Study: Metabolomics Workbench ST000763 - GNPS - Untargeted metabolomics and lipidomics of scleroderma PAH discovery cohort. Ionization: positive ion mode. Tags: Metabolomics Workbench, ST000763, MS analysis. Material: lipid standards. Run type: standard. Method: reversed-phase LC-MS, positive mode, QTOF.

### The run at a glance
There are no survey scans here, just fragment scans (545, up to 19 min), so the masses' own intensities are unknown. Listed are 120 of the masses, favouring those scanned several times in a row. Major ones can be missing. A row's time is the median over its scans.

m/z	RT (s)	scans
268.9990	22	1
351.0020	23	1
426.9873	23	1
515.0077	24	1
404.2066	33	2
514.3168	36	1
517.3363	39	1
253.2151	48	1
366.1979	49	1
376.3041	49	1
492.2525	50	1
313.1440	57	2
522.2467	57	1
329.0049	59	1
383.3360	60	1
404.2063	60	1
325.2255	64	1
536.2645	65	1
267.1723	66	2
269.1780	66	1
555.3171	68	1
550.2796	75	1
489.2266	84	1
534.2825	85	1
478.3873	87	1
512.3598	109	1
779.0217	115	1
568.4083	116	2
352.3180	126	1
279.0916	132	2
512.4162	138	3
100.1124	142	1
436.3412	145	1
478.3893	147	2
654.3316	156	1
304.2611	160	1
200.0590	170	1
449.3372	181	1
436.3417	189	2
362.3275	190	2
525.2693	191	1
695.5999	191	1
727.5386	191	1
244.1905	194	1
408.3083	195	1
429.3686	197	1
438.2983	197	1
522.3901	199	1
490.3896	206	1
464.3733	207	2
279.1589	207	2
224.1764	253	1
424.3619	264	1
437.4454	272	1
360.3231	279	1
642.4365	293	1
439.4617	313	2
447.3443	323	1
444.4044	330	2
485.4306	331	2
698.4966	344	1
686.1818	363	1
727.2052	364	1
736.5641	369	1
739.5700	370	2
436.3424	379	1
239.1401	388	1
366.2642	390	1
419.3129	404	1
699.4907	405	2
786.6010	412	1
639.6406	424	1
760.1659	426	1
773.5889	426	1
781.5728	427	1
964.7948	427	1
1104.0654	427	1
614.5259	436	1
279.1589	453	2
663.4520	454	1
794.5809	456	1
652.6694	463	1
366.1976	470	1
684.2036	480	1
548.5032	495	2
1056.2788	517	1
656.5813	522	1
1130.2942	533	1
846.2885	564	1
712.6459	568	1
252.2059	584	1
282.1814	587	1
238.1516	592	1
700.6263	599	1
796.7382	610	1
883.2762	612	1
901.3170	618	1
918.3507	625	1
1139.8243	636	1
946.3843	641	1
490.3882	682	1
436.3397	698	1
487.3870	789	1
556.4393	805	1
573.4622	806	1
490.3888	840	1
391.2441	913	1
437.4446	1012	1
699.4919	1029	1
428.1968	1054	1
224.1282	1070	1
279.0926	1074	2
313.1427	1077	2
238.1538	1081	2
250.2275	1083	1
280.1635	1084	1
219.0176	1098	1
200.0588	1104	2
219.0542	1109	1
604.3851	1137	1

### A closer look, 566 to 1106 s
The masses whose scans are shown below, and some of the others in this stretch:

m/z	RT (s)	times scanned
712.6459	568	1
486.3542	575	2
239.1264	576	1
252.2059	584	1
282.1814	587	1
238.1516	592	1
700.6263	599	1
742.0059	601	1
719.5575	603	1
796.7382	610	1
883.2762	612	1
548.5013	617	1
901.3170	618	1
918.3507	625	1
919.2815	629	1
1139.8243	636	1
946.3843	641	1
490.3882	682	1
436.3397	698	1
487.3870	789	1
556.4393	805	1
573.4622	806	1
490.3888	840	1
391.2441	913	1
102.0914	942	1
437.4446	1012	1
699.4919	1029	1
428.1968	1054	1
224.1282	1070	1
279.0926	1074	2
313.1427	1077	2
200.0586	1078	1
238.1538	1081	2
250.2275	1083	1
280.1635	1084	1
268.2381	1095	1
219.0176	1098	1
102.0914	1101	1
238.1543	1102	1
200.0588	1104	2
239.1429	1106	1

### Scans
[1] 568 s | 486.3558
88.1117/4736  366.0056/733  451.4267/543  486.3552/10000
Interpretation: Tentative composition C28H49NNaO4+. (p = 0.74). Likely class: Steroids and steroid derivatives. This ion alone may not settle the call.
Fragment ions: 88.1117: C5H14N+ | 486.3552: precursor

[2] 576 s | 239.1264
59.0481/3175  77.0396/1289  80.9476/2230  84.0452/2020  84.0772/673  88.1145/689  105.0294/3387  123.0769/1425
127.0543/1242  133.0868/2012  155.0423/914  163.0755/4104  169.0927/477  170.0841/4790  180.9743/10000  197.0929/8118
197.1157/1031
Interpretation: Tentative composition C13H19O4+. The call may need more than this one scan.

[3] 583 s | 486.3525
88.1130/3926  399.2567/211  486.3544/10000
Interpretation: Tentative composition C28H49NNaO4+. This ion alone may not settle the call. (p = 0.57).
Fragment ions: 88.1130: C5H14N+ | 486.3544: precursor

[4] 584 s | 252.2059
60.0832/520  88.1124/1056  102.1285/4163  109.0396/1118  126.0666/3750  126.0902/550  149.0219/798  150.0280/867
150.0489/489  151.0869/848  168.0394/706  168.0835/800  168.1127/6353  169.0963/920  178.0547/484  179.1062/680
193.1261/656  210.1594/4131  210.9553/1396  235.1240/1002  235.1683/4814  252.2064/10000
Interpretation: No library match. Formula candidates: C14H26N3O+ 0.31. Precursor loses C3H6 to 210.1594. By mass alone: 109.0396 C5H5N2O+, 102.1285 C6H16N+, 88.1124 C5H14N+.

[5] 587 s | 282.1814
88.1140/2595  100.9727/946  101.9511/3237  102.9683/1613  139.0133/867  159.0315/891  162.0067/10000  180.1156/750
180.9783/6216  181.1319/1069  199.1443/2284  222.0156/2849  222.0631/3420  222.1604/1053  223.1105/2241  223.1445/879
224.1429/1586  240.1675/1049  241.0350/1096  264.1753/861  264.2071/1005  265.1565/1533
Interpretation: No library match. No formula scored well. Precursor loses NH3 to 265.1565, C2H4O2 to 222.1604. By mass alone: 139.0133 C5H3N2O3+.

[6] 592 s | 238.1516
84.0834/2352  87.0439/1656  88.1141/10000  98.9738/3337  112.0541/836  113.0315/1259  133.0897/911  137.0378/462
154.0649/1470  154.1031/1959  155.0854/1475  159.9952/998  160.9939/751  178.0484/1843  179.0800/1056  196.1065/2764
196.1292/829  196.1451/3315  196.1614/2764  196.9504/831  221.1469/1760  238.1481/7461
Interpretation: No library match. No formula scored well. By mass alone: 87.0439 C4H7O2+.

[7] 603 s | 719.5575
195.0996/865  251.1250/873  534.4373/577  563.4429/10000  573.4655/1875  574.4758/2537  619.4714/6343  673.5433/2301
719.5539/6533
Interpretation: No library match. Formula candidates: C42H75N2O7+ 0.20.

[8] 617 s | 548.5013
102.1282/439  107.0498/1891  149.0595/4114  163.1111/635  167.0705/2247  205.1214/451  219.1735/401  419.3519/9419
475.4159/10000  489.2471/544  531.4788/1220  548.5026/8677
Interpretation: Likely Irganox 1076, CCCCCCCCCCCCCCCCCCOC(=O)CCc1cc(C(C)(C)C)c(O)c(C(C)(C)C)c1 or a close isomer (C35H62O3, [M+NH4]+). (p = 0.87). Likely class: Fatty Acyls.
Fragment ions: 107.0498: C7H7O+ | 149.0595: C9H9O2+ | 163.1111: C11H15O+ | 167.0705: C9H11O3+ | 205.1214: C13H17O2+ | 219.1735: C15H23O+ | 419.3519: C27H47O3+ | 475.4159: C31H55O3+ | 531.4788: C35H63O3+ | 548.5026: precursor
Possible structures for C35H62O3 [M+NH4]+ (probability): Irganox 1076, CCCCCCCCCCCCCCCCCCOC(=O)CCc1cc(C(C)(C)C)c(O)c(C(C)(C)C)c1 45% | octadecyl 3-(2,3-ditert-butyl-4-hydroxyphenyl)propanoate, CCCCCCCCCCCCCCCCCCOC(=O)CCc1ccc(O)c(C(C)(C)C)c1C(C)(C)C 3% | not listed 52%

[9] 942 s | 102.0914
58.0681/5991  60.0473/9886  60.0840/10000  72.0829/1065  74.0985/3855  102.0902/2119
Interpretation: Tentative composition C5H12NO+.

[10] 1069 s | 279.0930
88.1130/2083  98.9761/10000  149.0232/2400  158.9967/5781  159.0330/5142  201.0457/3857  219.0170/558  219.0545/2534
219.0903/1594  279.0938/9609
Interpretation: Composition C18H16OP+; not identified further. Much of the strong signal is not assigned to this ion.

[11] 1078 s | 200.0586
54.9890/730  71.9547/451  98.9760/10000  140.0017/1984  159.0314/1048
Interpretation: Likely calcium adduct ion: CaC7H14NO3+. (p = 0.58)

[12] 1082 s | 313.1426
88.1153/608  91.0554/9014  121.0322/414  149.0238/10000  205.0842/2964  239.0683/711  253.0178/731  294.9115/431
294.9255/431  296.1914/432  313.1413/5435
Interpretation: Likely Benzyl butyl phthalate, CCCCOC(=O)c1ccccc1C(=O)OCc1ccccc1 or a close isomer (C19H20O4, [M+H]+). (p = 0.80). Likely class: Benzene and substituted derivatives. This scan alone may not settle the call.
Fragment ions: 91.0554: C7H7+ | 149.0238: C8H5O3+ | 313.1413: precursor

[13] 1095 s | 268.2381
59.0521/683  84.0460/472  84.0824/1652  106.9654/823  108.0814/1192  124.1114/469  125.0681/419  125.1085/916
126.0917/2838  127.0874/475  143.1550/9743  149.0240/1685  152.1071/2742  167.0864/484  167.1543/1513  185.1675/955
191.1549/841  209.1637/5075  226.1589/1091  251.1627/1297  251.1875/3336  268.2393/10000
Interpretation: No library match. No formula scored well. Precursor loses C3H9N to 209.1637. By mass alone: 167.1543 C10H19N2+, 143.1550 C8H19N2+, 125.1085 C7H13N2+, 108.0814 C7H10N+.

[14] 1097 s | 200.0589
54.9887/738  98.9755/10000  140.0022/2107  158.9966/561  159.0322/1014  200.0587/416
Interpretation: Likely calcium adduct ion: CaC7H14NO3+. (p = 0.58)

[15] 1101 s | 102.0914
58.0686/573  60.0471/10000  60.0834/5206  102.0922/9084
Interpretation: Tentative composition C5H12NO+.

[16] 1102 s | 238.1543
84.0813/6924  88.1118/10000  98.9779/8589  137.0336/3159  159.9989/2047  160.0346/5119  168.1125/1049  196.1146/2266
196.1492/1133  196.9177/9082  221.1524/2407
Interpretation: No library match. No formula scored well. By mass alone: 88.1118 C5H14N+, 84.0813 C5H10N+.

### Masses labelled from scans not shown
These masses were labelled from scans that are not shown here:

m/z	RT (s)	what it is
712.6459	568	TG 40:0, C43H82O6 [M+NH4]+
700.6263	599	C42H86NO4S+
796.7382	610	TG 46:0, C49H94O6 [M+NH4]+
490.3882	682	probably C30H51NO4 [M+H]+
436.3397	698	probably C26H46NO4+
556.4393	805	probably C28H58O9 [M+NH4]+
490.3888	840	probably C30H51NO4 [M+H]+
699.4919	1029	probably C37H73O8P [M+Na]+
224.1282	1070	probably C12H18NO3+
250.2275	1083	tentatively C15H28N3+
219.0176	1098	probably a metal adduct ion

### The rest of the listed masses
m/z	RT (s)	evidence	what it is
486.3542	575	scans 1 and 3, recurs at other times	tentatively C28H49NNaO4+ (perhaps background, or a peak's tail)
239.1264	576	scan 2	tentatively C13H19O4+
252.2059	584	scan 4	unknown
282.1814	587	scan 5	unknown
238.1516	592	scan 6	unknown
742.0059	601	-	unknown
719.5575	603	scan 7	unknown
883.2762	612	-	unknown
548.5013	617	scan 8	likely Irganox 1076 or an isomer, C35H62O3 [M+NH4]+, usually a lab contaminant
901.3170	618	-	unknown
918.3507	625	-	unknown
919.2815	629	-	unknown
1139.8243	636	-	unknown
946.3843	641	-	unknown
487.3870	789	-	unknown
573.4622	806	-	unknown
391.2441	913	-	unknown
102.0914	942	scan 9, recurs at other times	tentatively C5H12NO+ (perhaps background, or a peak's tail)
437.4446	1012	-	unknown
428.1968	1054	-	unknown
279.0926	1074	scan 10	probably C18H16OP+ (the spectrum may be mixed)
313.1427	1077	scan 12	likely Benzyl butyl phthalate or an isomer, C19H20O4 [M+H]+, usually a lab contaminant
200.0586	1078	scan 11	probably a calcium adduct ion
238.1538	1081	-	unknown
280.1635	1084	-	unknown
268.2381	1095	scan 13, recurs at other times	unknown (perhaps background, or a peak's tail)
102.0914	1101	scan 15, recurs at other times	tentatively C5H12NO+ (perhaps background, or a peak's tail)
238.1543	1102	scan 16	unknown
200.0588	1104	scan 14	probably a calcium adduct ion
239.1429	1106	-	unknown